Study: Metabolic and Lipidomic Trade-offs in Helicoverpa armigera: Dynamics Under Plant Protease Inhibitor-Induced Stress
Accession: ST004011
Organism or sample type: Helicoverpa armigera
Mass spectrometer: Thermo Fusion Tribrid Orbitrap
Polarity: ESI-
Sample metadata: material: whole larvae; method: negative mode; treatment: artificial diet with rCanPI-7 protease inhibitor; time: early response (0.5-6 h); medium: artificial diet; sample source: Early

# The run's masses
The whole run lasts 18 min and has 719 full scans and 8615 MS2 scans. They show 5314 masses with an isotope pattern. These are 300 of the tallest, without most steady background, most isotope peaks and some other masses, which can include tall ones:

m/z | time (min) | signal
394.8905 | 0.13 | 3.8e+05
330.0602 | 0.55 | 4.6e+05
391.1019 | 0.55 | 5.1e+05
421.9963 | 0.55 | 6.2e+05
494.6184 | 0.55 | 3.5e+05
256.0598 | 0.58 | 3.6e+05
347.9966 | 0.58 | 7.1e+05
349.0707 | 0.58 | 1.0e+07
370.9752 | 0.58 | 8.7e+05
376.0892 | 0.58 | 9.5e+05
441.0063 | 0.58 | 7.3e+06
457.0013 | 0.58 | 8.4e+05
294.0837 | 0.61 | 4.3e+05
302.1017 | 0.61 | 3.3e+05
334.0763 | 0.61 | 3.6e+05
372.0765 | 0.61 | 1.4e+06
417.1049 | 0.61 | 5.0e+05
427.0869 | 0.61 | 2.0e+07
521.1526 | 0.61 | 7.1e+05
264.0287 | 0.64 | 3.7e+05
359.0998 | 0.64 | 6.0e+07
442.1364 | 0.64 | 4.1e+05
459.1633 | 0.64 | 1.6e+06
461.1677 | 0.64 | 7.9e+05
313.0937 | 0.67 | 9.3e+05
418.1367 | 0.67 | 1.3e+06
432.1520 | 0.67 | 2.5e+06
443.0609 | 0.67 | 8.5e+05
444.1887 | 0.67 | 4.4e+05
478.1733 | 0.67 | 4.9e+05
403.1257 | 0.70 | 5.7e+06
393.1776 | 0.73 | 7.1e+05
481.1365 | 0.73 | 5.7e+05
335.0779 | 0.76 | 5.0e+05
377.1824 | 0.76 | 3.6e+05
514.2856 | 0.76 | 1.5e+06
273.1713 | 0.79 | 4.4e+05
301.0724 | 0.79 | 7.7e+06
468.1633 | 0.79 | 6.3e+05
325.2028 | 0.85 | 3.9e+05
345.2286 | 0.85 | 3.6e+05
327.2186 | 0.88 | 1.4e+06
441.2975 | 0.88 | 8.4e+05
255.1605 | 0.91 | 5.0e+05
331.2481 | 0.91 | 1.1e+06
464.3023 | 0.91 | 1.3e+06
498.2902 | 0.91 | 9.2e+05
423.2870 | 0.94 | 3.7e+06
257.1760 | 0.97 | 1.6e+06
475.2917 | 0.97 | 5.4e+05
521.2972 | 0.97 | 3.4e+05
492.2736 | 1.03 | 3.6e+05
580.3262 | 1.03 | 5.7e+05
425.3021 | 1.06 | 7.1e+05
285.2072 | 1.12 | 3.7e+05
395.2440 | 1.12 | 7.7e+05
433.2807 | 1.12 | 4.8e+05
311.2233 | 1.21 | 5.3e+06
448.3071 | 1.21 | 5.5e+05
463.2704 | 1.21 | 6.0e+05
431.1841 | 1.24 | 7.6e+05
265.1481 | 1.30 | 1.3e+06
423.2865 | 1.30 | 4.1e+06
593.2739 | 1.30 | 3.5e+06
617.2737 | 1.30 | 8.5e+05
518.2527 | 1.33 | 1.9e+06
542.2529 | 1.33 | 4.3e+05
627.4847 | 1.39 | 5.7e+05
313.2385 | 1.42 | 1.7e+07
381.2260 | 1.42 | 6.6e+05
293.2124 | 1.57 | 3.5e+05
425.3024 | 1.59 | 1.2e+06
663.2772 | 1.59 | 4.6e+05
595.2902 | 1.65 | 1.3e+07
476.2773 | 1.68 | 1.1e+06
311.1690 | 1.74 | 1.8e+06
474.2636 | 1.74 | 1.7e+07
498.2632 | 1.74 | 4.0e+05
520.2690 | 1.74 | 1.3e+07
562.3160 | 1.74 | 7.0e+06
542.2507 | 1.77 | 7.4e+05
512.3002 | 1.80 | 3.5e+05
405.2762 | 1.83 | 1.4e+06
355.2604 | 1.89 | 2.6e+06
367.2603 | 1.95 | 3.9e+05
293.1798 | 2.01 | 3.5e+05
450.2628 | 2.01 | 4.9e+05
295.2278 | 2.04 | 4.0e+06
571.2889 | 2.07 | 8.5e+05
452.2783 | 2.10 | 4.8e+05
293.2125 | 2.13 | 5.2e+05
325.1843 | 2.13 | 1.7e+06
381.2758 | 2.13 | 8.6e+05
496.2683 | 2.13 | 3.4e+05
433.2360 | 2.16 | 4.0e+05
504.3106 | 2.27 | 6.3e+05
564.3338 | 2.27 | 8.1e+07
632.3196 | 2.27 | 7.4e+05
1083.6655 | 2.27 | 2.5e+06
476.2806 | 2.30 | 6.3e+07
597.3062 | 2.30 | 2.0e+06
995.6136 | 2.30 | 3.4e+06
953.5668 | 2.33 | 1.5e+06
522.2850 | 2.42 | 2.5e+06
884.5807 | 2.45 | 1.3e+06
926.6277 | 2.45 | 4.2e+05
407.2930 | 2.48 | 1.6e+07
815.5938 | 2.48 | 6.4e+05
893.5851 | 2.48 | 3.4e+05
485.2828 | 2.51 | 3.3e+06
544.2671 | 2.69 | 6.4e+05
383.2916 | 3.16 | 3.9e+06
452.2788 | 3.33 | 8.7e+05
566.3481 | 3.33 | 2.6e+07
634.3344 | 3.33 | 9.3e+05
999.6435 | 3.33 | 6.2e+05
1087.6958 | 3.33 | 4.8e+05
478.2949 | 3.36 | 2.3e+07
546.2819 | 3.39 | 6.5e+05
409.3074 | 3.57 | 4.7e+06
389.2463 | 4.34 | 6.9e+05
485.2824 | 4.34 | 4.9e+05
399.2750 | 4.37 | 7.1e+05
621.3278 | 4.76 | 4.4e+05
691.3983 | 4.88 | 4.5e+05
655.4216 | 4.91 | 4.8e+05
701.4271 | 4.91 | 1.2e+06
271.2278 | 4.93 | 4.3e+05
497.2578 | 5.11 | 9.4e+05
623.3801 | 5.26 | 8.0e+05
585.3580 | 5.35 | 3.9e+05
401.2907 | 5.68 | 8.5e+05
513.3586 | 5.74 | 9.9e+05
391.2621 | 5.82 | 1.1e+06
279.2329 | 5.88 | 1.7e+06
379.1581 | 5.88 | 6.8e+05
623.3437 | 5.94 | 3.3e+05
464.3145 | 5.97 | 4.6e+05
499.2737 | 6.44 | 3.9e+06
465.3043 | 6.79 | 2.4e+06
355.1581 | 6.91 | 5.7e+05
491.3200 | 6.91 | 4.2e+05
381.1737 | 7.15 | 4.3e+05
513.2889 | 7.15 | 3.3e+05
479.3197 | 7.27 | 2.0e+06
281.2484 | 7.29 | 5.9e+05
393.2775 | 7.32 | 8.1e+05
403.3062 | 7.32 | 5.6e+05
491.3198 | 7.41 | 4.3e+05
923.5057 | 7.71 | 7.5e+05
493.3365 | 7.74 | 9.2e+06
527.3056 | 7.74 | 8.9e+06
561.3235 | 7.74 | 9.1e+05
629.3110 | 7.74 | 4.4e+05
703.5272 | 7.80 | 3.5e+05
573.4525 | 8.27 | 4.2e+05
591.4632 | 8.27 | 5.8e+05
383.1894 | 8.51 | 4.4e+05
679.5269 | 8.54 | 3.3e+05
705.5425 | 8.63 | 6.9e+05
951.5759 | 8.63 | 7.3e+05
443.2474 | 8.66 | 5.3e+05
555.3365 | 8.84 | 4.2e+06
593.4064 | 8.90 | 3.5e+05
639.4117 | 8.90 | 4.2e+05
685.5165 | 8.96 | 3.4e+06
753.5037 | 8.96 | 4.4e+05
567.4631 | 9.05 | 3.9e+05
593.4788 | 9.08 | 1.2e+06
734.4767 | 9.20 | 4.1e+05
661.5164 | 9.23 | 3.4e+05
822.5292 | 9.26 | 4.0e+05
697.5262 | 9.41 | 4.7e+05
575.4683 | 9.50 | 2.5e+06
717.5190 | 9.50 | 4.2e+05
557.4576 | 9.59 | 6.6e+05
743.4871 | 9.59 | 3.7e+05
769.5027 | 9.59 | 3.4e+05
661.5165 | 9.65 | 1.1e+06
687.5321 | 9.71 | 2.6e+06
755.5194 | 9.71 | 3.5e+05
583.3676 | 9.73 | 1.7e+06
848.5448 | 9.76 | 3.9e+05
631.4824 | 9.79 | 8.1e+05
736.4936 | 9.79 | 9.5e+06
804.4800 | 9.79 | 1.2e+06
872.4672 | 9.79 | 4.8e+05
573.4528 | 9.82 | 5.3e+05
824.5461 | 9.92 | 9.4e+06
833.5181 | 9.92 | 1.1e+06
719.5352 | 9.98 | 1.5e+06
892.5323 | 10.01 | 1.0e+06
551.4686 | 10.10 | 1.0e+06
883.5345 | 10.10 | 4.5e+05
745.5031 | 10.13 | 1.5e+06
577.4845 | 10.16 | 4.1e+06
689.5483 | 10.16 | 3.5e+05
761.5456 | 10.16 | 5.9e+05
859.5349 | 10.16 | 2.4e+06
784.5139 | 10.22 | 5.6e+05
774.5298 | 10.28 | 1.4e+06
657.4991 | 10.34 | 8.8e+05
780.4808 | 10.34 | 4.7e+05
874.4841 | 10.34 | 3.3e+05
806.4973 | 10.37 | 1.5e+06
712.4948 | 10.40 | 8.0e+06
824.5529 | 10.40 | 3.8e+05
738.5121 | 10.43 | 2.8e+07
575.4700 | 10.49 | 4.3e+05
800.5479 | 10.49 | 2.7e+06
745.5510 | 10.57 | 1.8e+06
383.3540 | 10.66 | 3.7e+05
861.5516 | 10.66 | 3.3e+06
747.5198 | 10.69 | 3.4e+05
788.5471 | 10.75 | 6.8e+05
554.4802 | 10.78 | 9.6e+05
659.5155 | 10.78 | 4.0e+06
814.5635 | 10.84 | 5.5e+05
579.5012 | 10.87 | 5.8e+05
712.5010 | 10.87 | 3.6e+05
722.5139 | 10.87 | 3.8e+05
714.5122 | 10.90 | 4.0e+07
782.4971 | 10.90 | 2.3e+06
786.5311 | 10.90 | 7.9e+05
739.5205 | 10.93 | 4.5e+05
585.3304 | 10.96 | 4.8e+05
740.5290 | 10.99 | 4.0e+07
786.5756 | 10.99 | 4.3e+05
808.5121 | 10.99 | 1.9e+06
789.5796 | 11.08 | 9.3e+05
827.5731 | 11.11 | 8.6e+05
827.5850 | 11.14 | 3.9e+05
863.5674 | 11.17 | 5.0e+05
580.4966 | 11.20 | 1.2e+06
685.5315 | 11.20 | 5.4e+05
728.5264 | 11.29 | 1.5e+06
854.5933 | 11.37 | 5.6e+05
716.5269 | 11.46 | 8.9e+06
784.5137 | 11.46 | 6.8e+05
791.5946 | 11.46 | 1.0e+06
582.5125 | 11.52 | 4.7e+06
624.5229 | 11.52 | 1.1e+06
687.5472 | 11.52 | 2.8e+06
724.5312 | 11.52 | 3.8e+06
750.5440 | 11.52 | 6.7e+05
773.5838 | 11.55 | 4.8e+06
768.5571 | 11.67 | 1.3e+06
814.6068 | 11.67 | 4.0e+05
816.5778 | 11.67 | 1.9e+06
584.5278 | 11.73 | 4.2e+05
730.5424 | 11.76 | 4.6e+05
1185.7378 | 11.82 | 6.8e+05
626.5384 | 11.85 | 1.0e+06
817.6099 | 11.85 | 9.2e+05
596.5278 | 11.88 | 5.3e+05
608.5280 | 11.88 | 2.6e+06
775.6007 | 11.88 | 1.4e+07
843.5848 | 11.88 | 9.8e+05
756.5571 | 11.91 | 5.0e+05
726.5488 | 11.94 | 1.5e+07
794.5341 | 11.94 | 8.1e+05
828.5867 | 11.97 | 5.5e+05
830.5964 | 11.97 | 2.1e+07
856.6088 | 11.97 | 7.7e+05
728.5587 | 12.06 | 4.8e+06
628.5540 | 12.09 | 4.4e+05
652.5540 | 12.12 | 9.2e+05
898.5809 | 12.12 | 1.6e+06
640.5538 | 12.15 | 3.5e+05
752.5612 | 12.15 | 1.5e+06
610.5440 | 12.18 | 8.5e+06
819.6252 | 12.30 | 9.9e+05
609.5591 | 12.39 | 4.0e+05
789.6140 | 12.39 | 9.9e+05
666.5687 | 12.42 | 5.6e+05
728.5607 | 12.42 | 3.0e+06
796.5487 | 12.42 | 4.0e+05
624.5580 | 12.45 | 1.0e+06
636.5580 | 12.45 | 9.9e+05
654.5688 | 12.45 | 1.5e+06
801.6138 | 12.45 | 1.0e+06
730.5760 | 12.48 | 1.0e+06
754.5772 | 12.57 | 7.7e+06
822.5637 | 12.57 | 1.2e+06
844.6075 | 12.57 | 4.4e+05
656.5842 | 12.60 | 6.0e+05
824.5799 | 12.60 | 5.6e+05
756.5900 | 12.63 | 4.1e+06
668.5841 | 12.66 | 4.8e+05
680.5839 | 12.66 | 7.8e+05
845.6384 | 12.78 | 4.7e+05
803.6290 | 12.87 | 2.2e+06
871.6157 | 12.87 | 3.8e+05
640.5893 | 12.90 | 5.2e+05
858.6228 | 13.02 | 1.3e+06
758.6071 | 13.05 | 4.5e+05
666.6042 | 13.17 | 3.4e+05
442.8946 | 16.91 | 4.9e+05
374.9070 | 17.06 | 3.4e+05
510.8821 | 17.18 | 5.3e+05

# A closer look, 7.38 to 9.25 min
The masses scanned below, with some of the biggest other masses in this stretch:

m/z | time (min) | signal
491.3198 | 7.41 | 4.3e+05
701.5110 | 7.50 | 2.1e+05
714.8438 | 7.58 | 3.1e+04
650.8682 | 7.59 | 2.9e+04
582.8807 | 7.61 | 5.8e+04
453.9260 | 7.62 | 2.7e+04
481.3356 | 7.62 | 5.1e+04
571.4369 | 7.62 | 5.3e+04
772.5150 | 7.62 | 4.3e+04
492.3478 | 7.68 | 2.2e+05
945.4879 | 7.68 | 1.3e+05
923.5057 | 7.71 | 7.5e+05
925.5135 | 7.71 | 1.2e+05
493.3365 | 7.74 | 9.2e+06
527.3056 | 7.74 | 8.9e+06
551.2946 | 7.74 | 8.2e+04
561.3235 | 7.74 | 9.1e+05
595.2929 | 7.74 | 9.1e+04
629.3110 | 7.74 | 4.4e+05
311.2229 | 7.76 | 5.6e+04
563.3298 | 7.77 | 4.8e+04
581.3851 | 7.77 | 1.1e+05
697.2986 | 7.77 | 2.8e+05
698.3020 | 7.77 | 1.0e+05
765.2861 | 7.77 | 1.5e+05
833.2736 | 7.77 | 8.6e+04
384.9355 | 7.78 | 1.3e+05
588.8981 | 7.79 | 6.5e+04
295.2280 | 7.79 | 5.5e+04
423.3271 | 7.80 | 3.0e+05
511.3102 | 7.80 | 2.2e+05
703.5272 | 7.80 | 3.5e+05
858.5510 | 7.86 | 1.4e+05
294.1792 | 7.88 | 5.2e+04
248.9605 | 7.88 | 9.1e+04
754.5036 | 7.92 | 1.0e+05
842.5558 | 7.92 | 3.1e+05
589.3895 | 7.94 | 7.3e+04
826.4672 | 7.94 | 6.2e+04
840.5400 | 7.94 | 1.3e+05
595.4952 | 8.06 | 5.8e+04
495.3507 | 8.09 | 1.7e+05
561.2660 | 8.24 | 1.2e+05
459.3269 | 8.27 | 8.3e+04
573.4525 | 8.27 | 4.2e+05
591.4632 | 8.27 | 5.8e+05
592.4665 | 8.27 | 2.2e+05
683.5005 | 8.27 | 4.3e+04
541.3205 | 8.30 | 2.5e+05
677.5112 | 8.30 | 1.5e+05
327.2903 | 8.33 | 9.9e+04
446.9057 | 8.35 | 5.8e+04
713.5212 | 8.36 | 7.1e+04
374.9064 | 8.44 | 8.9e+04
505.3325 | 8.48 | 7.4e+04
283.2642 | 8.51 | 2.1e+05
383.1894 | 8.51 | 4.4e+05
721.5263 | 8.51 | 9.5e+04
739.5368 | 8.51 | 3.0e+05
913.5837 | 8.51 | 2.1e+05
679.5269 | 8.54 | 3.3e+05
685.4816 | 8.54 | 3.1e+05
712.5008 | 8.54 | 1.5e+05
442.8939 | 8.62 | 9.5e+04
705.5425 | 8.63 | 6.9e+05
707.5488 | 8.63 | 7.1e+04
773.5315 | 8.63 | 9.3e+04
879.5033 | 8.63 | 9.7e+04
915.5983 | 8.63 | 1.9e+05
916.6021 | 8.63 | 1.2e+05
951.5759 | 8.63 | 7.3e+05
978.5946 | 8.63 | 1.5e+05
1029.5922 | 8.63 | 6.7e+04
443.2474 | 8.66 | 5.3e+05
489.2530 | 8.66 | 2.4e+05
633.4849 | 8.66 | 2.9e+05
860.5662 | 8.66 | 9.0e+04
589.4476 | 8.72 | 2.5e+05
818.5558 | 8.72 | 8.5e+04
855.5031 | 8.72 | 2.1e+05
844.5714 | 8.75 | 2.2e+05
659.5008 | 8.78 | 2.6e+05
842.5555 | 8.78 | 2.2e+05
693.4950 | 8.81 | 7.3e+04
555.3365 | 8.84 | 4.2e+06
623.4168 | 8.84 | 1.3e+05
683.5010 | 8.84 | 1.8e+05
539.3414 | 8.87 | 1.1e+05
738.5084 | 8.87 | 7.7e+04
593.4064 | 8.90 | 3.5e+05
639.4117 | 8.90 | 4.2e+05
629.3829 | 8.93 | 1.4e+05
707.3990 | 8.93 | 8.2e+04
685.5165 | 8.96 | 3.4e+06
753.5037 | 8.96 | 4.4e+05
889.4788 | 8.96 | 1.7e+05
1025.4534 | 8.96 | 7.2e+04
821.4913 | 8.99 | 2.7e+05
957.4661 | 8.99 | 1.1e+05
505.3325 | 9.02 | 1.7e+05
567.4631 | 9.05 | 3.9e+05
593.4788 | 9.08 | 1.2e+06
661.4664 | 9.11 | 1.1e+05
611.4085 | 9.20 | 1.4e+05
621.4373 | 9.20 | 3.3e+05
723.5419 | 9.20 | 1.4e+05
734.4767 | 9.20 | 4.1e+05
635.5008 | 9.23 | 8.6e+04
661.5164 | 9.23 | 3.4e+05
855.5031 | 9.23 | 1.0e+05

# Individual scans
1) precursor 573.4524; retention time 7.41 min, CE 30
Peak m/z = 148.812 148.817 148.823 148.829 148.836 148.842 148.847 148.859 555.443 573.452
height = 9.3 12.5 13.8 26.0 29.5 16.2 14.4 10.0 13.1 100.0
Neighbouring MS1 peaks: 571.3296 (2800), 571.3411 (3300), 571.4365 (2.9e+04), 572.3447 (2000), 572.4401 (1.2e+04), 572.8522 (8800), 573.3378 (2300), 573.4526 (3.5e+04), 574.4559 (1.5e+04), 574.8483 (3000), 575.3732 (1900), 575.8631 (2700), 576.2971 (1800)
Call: Best ion formula, uncertain: C36H61O5-. This scan alone may not settle the call. Some main peaks are unassigned, so the spectrum may be mixed.

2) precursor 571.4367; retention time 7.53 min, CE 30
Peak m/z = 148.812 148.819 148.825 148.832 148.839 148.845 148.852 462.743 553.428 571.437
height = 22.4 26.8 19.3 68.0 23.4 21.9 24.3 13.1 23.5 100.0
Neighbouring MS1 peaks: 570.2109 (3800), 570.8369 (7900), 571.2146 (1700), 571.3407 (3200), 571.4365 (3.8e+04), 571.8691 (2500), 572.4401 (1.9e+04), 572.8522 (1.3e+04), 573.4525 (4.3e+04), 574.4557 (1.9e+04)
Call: Best ion formula, uncertain: C36H59O5-. This scan alone may not settle the call. Some main peaks are unassigned, so the spectrum may be mixed.

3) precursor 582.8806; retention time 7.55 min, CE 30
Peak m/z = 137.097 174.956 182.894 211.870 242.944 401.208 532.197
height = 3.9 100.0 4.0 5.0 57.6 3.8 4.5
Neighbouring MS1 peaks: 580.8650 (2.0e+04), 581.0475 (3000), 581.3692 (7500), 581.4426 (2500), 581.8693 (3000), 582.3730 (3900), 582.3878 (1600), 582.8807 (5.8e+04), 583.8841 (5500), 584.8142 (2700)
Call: Likely inorganic or metal-containing ion.

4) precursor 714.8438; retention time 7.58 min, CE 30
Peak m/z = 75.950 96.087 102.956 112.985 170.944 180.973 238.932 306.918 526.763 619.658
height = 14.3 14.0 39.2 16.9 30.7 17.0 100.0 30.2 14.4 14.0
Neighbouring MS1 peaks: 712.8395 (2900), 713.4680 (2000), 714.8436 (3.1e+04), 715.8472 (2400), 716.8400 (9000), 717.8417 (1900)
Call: Probably not a sample metabolite as such: salt cluster ion, C10H10O20ClNa10-.

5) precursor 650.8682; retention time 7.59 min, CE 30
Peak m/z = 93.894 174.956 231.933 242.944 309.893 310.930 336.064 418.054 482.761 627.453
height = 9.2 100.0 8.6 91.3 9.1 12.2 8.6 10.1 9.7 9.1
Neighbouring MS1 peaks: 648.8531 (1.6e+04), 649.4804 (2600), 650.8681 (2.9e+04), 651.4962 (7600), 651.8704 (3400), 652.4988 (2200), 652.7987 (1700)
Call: Likely inorganic or metal-containing ion. This scan alone may not settle the call.

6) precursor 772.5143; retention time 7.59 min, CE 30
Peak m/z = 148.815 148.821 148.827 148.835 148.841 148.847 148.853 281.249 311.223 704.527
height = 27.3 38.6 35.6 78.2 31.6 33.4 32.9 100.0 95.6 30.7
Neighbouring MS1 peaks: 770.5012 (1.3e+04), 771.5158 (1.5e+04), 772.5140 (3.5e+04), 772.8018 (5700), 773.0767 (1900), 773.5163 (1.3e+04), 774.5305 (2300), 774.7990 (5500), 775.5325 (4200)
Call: Likely the lipid PE 36:3;O2 (C41H76NO10P, [M-H]-). Some main peaks are unassigned, so the spectrum may be mixed.

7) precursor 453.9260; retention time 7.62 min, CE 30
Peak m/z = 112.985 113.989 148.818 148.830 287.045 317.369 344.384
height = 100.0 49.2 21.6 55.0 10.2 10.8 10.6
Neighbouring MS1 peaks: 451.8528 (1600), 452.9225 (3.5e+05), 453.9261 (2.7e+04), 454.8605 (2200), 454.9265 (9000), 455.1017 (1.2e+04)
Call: Likely inorganic or metal-containing ion.

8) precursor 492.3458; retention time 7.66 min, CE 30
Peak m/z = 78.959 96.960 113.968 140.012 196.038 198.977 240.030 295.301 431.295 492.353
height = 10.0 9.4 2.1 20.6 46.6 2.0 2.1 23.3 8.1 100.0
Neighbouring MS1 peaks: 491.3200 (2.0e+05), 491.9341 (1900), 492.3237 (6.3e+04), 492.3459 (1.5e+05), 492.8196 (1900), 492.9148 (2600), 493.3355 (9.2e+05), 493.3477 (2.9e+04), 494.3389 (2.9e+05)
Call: Candidate ion formulas, none certain: C25H51NO6P-, score 0.81.

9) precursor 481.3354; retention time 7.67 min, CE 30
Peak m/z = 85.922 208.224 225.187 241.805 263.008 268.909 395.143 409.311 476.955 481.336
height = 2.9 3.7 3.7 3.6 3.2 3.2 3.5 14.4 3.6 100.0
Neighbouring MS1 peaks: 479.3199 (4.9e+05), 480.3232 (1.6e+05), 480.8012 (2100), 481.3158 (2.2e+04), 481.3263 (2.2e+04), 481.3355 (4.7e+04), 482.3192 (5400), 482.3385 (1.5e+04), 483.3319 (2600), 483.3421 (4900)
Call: Candidate ion formulas, none certain: C28H49O4S-, score 0.11.

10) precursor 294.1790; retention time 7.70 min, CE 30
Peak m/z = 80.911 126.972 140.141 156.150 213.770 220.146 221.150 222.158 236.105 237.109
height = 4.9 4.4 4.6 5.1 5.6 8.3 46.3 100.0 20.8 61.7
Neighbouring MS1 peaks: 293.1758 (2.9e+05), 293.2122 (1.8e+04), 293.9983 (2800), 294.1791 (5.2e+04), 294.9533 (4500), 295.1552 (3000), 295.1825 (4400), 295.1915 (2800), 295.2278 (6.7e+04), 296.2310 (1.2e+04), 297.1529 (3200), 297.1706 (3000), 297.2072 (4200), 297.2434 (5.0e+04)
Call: The ion is C17H25O4-. What was isolated is the M+1 isotope of that ion.

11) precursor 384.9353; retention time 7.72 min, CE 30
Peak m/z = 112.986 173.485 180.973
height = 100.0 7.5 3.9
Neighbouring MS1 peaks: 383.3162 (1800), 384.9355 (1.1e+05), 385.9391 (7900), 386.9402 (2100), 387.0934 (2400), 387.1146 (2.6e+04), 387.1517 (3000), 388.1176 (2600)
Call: Probably not a sample metabolite as such: salt cluster ion, C6O6F9Na2-. This scan alone may not settle the call.

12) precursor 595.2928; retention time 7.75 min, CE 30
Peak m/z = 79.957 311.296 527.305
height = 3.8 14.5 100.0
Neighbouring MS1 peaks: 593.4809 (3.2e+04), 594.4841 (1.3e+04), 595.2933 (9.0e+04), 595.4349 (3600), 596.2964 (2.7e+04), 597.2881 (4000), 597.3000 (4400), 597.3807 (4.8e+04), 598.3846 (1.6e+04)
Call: Ion C29H48NaO9S-, likely [M-H+HCOONa]- of C28H48O7S; structure open. This ion alone may not settle the call.

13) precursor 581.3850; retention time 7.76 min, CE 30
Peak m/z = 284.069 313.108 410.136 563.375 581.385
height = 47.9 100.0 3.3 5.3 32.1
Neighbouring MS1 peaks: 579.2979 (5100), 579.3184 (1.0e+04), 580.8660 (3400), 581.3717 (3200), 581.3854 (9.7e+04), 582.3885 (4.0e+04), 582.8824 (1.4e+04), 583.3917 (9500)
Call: Candidate ion formulas, none certain: C36H53O6-, score 0.88. If right, neutral C36H54O6, [M-H]-.

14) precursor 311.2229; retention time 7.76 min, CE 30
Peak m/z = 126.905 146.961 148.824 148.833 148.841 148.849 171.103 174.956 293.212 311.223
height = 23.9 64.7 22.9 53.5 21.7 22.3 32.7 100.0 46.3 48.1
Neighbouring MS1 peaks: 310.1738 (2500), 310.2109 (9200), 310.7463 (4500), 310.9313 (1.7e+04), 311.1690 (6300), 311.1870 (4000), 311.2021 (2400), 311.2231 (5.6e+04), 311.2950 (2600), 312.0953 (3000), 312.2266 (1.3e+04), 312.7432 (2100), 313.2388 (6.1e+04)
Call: Best ion formula, uncertain: C18H31O4-. Some main peaks are unassigned, so the spectrum may be mixed.

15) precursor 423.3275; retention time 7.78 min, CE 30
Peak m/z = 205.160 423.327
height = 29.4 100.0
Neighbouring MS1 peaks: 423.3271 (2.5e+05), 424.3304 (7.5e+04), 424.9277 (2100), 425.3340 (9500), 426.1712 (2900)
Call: Ion C29H43O2-, likely [M-H]- of C29H44O2; structure open. Class: Benzene and substituted derivatives.
Candidates for C29H44O2 [M-H]-, with the chance of each:
- CC(C)(C)c1cc(Cc2cc(C(C)(C)C)cc(C(C)(C)C)c2O)c(O)c(C(C)(C)C)c1 (0.37)
- CC(C)(C)CC(C)(C)c1ccc(O)c(Cc2cc(C(C)(C)CC(C)(C)C)ccc2O)c1 (0.15)
- CCC(C)c1cc(Cc2cc(C(C)CC)cc(C(C)(C)C)c2O)c(O)c(C(C)(C)C)c1 (0.04)
- CCCCCCCc1cc(C)cc(Cc2cc(C)cc(CCCCCCC)c2O)c1O (0.04)
- none of these (0.40)

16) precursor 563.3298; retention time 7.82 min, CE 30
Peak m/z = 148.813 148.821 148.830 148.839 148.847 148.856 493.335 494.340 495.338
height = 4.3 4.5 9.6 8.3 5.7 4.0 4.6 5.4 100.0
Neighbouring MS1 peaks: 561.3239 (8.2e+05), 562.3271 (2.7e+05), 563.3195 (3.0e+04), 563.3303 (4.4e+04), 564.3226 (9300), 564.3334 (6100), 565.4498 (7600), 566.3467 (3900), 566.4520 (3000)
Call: Candidate ion formulas, none certain: C35H48O4P-, score 0.18.

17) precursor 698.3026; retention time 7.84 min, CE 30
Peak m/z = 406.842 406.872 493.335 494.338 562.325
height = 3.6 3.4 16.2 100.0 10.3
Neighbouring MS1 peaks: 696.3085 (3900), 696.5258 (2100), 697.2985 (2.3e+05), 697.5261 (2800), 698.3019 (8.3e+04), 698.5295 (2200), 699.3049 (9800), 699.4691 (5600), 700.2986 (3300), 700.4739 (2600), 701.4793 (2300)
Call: Candidate ion formulas, none certain: C33H48NO15-, score 0.23.

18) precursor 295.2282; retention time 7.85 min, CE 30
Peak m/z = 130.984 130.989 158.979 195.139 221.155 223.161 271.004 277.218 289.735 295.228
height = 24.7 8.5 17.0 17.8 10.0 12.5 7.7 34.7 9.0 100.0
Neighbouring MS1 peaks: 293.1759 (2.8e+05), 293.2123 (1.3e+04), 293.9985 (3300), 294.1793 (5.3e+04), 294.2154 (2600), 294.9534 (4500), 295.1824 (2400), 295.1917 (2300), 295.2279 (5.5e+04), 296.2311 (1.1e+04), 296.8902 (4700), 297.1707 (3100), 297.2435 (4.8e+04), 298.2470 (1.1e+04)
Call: The ion is C18H31O3-. Possibly formed in the source.

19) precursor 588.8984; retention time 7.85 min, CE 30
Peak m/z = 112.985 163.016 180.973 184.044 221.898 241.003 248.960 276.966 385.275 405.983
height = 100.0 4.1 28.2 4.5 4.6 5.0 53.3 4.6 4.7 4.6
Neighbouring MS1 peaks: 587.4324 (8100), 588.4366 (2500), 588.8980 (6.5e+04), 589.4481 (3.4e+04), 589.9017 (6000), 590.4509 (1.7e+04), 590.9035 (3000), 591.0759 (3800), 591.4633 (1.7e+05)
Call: Likely inorganic or metal-containing ion.

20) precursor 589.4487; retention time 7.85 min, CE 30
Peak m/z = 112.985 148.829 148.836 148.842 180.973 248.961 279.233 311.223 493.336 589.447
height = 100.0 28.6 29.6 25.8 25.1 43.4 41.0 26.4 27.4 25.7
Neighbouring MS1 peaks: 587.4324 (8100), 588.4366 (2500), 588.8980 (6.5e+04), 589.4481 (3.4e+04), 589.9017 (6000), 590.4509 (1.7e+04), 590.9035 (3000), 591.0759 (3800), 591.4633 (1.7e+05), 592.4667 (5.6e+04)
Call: Best ion formula, uncertain: C36H61O6-. Some main peaks are unassigned, so the spectrum may be mixed. The spectrum may be mixed.

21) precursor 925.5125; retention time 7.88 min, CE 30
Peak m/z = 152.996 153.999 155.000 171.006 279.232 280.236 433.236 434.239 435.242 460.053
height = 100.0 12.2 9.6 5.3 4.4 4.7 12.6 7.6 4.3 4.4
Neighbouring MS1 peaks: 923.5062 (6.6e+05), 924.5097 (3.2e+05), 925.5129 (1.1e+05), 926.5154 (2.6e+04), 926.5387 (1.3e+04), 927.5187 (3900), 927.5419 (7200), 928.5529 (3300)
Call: [M-H]- of C45H82O15P2: DLCL 36:4, CCCCCC=CC=CCCCCCCCCC(=O)OCC(O)COP(=O)(O)OCC(O)COP(=O)(O)OCC(O)COC(=O)CCCCCCCCC=CC=CCCCCC, or an isomer much like it. Class: Glycerophospholipids. What was isolated is the M+2 isotope of that ion.

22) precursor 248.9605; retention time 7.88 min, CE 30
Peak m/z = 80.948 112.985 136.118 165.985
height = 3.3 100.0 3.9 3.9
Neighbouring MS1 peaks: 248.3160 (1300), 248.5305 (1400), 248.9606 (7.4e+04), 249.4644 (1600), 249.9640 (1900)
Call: Likely inorganic or metal-containing ion.

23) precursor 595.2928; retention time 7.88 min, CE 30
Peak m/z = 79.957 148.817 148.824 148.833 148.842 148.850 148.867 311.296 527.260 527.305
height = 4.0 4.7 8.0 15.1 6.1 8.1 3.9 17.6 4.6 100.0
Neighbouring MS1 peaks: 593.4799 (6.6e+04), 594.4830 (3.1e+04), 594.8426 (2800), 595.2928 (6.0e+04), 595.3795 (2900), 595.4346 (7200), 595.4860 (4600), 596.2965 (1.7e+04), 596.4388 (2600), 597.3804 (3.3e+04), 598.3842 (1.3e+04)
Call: Ion C29H48NaO9S-, likely [M-H+HCOONa]- of C28H48O7S; structure open. This ion alone may not settle the call.

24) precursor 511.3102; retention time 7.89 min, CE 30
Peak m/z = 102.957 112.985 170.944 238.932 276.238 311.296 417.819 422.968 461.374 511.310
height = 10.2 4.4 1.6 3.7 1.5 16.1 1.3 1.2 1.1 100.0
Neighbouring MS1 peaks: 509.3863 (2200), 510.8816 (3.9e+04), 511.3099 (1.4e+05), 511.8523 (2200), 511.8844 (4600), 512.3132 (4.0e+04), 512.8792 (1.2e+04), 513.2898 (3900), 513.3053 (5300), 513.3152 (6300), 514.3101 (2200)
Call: The ion is C28H47O6S-. This ion alone may not settle the call.

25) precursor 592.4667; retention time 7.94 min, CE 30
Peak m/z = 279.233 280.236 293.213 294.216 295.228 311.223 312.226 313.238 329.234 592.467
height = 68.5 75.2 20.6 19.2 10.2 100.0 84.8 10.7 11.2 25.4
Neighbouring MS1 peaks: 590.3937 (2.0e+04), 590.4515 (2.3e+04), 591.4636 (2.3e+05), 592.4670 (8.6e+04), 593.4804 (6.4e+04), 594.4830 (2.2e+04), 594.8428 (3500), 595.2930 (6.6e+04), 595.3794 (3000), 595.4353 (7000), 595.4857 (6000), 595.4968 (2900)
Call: The ion is C36H63O6-. Class: Fatty Acyls. What was isolated is the M+1 isotope of that ion.

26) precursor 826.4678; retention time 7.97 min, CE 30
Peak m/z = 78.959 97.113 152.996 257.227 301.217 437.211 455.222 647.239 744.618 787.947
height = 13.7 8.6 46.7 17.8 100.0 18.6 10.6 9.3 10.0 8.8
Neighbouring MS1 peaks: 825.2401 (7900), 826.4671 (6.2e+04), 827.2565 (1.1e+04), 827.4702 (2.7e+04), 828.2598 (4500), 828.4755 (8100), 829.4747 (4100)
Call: Ion C46H69NO10P-, likely [M-H]- of C46H70NO10P; structure open. Class: Glycerophospholipids.

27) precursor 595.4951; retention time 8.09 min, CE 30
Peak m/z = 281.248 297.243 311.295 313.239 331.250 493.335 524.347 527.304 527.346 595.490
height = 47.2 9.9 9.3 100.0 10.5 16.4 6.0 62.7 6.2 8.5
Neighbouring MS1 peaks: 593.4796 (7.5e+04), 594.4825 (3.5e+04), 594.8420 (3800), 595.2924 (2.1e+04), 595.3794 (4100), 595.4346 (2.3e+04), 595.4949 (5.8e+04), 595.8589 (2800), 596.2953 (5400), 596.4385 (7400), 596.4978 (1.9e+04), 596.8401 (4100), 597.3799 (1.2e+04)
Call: Best ion formula, uncertain: C36H67O6-.

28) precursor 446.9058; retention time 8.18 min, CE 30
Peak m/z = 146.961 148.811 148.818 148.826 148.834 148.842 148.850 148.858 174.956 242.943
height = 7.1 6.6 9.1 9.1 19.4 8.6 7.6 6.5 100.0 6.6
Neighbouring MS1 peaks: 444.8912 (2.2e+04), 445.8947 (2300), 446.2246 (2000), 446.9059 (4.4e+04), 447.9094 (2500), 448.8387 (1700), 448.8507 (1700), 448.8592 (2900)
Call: Likely inorganic or metal-containing ion.

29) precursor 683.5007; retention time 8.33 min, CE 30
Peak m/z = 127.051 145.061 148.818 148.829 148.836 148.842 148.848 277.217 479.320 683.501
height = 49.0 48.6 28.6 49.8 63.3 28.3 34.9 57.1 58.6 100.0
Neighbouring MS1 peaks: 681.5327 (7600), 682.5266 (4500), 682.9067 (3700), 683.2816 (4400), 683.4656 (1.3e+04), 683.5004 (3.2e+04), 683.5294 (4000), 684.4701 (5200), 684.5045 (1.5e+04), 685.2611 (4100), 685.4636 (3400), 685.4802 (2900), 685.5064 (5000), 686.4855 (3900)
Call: Best ion formula, uncertain: C41H67N2O6-.

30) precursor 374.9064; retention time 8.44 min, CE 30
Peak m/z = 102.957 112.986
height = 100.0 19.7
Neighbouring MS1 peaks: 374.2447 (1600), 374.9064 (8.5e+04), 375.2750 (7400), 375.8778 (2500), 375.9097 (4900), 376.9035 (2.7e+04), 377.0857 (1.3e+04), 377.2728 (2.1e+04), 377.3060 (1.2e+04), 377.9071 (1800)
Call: Probably not a sample metabolite as such: salt cluster ion, C5H5O10ClNa5-.

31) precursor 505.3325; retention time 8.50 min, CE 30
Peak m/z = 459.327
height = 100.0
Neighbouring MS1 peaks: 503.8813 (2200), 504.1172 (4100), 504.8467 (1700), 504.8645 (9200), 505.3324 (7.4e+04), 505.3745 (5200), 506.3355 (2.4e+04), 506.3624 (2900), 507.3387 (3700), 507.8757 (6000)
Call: Best ion formula, uncertain: C33H45O4-.

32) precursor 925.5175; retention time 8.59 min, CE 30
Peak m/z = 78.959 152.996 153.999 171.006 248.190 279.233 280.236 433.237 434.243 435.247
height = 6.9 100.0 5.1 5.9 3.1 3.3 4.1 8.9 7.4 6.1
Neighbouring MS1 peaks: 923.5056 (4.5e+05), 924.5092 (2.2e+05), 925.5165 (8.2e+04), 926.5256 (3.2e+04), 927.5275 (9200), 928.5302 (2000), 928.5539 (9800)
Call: The ion is C45H83O15P2-. Class: Glycerophospholipids. This scan alone may not settle the call.

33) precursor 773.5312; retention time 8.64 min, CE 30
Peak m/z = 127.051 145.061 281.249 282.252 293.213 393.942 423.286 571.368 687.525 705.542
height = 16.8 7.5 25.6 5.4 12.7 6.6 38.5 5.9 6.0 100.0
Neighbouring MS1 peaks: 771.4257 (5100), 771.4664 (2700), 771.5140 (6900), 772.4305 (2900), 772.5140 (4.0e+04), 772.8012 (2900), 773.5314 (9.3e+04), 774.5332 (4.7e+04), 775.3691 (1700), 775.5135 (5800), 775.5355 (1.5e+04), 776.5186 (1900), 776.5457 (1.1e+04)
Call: Ion C42H74N2NaO9-, likely [M-H+HCOONa]- of C41H74N2O7; structure open. This ion alone may not settle the call.

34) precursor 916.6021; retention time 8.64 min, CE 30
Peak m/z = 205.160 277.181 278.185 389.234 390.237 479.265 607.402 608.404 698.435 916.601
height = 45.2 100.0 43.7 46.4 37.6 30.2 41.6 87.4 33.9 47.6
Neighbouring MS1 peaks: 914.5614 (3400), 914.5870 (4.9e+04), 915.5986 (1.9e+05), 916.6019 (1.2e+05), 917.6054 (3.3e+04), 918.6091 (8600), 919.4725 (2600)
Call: [M-H]- of C56H84O10; best candidate, uncertain: CC(C)(C)c1cc(CCC(=O)OCC(CO)(COC(=O)CCc2cc(C(C)(C)C)c(O)c(C(C)(C)C)c2)COC(=O)CCc2cc(C(C)(C)C)c(O)c(C(C)(C)C)c2)cc(C(C)(C)C)c1O. Class: Benzene and substituted derivatives. What was isolated is the M+1 isotope of that ion.

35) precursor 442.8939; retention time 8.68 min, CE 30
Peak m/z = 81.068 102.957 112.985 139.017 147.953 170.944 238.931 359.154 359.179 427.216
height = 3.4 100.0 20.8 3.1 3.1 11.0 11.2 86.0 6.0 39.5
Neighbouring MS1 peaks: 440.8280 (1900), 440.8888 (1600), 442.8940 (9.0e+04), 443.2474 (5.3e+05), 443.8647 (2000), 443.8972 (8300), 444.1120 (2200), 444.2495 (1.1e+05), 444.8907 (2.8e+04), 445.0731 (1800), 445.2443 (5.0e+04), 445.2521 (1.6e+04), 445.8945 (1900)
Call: Likely inorganic or metal-containing ion. The spectrum may be mixed.

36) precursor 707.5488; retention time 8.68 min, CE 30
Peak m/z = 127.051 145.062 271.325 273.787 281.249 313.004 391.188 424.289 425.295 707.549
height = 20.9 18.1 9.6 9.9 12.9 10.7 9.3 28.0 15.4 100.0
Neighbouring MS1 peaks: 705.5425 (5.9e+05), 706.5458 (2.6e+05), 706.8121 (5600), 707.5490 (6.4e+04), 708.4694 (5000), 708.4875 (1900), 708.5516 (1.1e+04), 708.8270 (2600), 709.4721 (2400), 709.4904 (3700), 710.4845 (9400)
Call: Best ion formula, uncertain: C41H73N2O7-. What was isolated is the M+2 isotope of that ion.

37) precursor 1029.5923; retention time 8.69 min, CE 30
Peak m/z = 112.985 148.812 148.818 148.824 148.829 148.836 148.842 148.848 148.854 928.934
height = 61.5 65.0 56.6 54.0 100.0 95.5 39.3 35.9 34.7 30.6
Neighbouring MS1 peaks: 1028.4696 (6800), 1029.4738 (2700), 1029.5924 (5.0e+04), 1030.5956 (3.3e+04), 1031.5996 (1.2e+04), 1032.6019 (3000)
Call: The ion is C58H84F3O12-. This ion alone may not settle the call. Some main peaks are unassigned, so the spectrum may be mixed.

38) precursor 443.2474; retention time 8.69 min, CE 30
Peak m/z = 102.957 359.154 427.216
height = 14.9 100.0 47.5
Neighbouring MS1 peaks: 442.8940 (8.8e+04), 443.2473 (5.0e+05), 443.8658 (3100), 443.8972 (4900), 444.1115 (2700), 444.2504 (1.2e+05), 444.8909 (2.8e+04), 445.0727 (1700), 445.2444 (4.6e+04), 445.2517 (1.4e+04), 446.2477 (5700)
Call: Candidate ion formulas, none certain: C23H39O6S-, score 0.41.

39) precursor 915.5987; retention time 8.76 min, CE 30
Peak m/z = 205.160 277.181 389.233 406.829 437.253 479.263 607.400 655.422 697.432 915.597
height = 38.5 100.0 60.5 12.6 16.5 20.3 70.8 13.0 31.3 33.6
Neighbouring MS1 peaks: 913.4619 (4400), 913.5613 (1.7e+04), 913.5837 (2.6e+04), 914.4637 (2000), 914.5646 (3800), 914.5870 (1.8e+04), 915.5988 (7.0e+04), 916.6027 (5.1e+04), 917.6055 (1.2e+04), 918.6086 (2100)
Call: [M-H]- of C56H84O10; best candidate, uncertain: CC(C)(C)c1cc(CCC(=O)OCC(CO)(COC(=O)CCc2cc(C(C)(C)C)c(O)c(C(C)(C)C)c2)COC(=O)CCc2cc(C(C)(C)C)c(O)c(C(C)(C)C)c2)cc(C(C)(C)C)c1O. Class: Benzene and substituted derivatives.
Candidates for C56H84O10 [M-H]-, with the chance of each:
- CC(C)(C)c1cc(CCC(=O)OCC(CO)(COC(=O)CCc2cc(C(C)(C)C)c(O)c(C(C)(C)C)c2)COC(=O)CCc2cc(C(C)(C)C)c(O)c(C(C)(C)C)c2)cc(C(C)(C)C)c1O (0.62)
- none of these (0.38)

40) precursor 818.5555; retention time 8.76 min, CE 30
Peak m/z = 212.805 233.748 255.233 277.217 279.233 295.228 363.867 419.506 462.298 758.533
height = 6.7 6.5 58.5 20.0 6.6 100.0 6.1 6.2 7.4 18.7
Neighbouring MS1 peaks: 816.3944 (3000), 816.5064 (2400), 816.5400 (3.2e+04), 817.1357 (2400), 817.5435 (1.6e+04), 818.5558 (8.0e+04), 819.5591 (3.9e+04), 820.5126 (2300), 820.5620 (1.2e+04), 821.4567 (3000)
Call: A weak lead: PC 34:2;O, C42H80NO9P, [M+HCOO]-.

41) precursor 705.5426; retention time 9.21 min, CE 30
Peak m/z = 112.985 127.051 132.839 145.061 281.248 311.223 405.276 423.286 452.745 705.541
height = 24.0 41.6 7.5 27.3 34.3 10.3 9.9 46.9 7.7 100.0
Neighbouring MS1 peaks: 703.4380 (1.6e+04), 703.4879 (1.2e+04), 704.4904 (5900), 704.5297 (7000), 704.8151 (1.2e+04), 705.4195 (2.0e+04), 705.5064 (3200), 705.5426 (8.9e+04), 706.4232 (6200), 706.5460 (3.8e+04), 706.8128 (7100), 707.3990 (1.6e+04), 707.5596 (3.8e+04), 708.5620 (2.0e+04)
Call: This mass peaks at the same time as that of scan 33, and together they fit one molecule, C41H74N2O7, as [M-H+HCOONa]- there and [M-H]- here. That would make the ion C41H73N2O7-.

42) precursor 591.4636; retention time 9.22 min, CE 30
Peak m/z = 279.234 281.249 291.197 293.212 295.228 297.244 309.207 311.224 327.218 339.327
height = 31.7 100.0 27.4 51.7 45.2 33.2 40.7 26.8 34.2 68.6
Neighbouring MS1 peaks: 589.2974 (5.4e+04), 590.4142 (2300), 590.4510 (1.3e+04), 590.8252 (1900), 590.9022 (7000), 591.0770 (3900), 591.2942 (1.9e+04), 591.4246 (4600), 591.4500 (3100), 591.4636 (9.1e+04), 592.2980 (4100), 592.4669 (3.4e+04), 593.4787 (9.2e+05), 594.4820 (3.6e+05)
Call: [M-H]- of C36H64O6; a weak lead is CCCCCCCCC=CCCCCCCC(OC(=O)CCCCCCCC=CCCCCCCCC(=O)O)C(=O)O or something close to it. Class: Fatty Acyls.

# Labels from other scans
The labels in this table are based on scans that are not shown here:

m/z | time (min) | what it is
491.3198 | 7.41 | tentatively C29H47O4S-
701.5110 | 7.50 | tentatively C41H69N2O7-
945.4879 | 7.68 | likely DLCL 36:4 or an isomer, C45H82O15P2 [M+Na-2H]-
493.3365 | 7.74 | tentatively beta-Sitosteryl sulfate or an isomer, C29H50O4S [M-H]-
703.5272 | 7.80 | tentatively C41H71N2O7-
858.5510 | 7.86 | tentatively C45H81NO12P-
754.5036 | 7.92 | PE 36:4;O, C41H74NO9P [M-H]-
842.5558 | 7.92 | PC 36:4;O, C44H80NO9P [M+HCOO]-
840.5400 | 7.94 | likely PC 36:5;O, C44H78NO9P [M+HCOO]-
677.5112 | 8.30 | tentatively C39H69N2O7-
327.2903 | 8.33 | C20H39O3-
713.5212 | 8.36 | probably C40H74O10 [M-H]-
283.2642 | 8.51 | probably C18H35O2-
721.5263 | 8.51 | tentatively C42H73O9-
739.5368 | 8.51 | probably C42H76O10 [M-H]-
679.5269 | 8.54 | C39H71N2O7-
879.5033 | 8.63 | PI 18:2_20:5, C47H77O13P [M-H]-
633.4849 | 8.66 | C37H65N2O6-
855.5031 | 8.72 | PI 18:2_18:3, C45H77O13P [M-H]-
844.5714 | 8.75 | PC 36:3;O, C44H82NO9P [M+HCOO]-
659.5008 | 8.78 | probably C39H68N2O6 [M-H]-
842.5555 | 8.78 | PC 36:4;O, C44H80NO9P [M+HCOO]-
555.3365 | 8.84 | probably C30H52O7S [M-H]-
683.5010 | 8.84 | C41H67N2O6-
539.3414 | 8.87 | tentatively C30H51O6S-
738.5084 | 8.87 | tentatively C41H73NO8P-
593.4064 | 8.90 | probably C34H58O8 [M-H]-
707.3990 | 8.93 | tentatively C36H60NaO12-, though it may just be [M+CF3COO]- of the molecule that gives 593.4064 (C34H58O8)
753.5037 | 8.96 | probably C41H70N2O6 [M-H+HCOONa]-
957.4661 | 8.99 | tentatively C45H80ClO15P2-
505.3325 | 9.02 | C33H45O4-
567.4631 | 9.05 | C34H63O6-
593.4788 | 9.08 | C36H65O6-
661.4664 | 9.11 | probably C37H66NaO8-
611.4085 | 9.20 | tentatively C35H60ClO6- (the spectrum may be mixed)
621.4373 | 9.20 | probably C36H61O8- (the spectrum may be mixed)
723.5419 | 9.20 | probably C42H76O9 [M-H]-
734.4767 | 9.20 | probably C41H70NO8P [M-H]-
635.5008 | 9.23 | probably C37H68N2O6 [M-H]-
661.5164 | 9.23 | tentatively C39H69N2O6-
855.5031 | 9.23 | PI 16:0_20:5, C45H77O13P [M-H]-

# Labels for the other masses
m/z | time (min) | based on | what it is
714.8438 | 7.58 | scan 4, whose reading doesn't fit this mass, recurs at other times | not assigned (perhaps background, or a peak's tail)
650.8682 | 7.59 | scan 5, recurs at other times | probably an inorganic or metal-containing ion (perhaps background, or a peak's tail)
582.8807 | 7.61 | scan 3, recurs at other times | probably an inorganic or metal-containing ion (perhaps background, or a peak's tail)
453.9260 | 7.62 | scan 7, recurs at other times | probably an inorganic or metal-containing ion (perhaps background, or a peak's tail)
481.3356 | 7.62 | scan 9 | not assigned
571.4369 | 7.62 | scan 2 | tentatively C36H59O5- (the spectrum may be mixed)
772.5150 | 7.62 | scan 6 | likely PE 36:3;O2, C41H76NO10P [M-H]- (the spectrum may be mixed)
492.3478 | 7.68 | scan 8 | not assigned
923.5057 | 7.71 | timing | probably [M-H]- of the molecule that gives 945.4879 (likely DLCL 36:4 or an isomer)
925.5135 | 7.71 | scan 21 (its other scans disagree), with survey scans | probably an isotope peak of 923.5057
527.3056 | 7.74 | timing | probably [M-H]- of the molecule that gives 595.2929 (C28H48O7S)
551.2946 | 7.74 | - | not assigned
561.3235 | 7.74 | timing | probably [M-H+HCOONa]- of the molecule that gives 493.3365 (tentatively beta-Sitosteryl sulfate or an isomer)
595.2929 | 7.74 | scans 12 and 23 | probably C28H48O7S [M-H+HCOONa]-
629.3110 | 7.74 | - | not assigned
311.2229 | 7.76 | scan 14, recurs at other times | tentatively C18H31O4- (the spectrum may be mixed) (perhaps background, or a peak's tail)
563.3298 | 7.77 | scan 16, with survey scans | probably an isotope peak of 561.3235
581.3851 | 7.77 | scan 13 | not assigned
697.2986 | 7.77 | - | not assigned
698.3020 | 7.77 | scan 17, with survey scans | probably an isotope peak of 697.2986
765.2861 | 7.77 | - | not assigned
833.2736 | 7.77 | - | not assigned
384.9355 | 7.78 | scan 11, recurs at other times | probably a salt cluster ion (perhaps background, or a peak's tail)
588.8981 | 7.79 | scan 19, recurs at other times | probably an inorganic or metal-containing ion (perhaps background, or a peak's tail)
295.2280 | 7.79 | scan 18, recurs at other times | probably C18H31O3- (perhaps background, or a peak's tail)
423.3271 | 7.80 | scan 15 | probably C29H44O2 [M-H]-
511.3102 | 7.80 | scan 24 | probably C28H47O6S-
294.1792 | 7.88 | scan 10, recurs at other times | perhaps an isotope peak of C17H25O4- (perhaps background, or a peak's tail)
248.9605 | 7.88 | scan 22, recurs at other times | probably an inorganic or metal-containing ion (perhaps background, or a peak's tail)
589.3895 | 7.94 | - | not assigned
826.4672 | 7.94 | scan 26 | probably C46H70NO10P [M-H]-
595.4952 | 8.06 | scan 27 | tentatively C36H67O6-
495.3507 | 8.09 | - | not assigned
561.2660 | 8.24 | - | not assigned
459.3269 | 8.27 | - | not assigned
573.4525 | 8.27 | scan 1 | tentatively C36H61O5- (the spectrum may be mixed)
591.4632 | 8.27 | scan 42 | tentatively CCCCCCCCC=CCCCCCCC(OC(=O)CCCCCCCC=CCCCCCCCC(=O)O)C(=O)O or an isomer, C36H64O6 [M-H]-
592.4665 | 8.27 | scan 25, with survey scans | probably an isotope peak of 591.4632
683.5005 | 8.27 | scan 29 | tentatively C41H67N2O6-
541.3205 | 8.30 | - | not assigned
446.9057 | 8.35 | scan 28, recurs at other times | probably an inorganic or metal-containing ion (perhaps background, or a peak's tail)
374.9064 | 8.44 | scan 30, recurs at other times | probably a salt cluster ion (perhaps background, or a peak's tail)
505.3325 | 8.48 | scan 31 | tentatively C33H45O4-
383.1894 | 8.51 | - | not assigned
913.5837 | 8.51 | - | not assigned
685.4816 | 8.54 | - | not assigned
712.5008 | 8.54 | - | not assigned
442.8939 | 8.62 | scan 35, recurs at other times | probably an inorganic or metal-containing ion (perhaps background, or a peak's tail)
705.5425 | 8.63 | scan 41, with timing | probably [M-H]- of the molecule that gives 773.5315 (C41H74N2O7)
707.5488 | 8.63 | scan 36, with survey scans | probably an isotope peak of 705.5425
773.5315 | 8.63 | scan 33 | probably C41H74N2O7 [M-H+HCOONa]-
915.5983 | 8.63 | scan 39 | tentatively CC(C)(C)c1cc(CCC(=O)OCC(CO)(COC(=O)CCc2cc(C(C)(C)C)c(O)c(C(C)(C)C)c2)COC(=O)CCc2cc(C(C)(C)C)c(O)c(C(C)(C)C)c2)cc(C(C)(C)C)c1O, C56H84O10 [M-H]-, usually a lab contaminant
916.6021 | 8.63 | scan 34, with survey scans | probably an isotope peak of 915.5983
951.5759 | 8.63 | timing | probably [M+Cl]- of the molecule that gives 915.5983 (C56H84O10), usually a lab contaminant
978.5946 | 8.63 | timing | probably [M+NO3]- of the molecule that gives 915.5983 (C56H84O10), usually a lab contaminant
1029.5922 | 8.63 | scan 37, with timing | probably [M+CF3COO]- of the molecule that gives 915.5983 (C56H84O10), usually a lab contaminant
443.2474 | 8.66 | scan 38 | not assigned
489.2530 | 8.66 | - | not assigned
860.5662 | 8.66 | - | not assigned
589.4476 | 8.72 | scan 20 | tentatively C36H61O6- (the spectrum may be mixed)
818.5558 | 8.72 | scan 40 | tentatively PC 34:2;O, C42H80NO9P [M+HCOO]-
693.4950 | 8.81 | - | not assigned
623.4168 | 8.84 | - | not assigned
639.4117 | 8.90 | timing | probably [M+HCOO]- of the molecule that gives 593.4064 (C34H58O8)
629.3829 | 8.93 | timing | probably [M+Cl]- of the molecule that gives 593.4064 (C34H58O8)
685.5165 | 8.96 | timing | probably [M-H]- of the molecule that gives 753.5037 (C41H70N2O6)
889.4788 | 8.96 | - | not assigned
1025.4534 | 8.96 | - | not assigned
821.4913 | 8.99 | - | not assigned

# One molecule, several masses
- At 7.68 min, 2 masses probably come from one molecule, likely DLCL 36:4 or an isomer (C45H82O15P2): 945.4879 [M+Na-2H]- and 923.5057 [M-H]-.
- At 7.74 min, 2 masses probably come from one molecule, tentatively beta-Sitosteryl sulfate or an isomer (C29H50O4S): 493.3365 [M-H]- and 561.3235 [M-H+HCOONa]-.
- At 7.74 min, 2 masses probably come from one molecule, C28H48O7S: 595.2929 [M-H+HCOONa]- and 527.3056 [M-H]-.
- At 8.63 min, 4 masses probably come from one molecule, tentatively CC(C)(C)c1cc(CCC(=O)OCC(CO)(COC(=O)CCc2cc(C(C)(C)C)c(O)c(C(C)(C)C)c2)COC(=O)CCc2cc(C(C)(C)C)c(O)c(C(C)(C)C)c2)cc(C(C)(C)C)c1O (C56H84O10), usually a lab contaminant: 915.5983 [M-H]-, 951.5759 [M+Cl]-, 978.5946 [M+NO3]- and 1029.5922 [M+CF3COO]-.
- At 8.63 min, 2 masses probably come from one molecule, C41H74N2O7: 773.5315 [M-H+HCOONa]- and 705.5425 [M-H]-.
- At 8.90 min, 3 masses probably come from one molecule, C34H58O8: 593.4064 [M-H]-, 639.4117 [M+HCOO]- and 629.3829 [M+Cl]-.
- At 8.96 min, 2 masses probably come from one molecule, C41H70N2O6: 753.5037 [M-H+HCOONa]- and 685.5165 [M-H]-.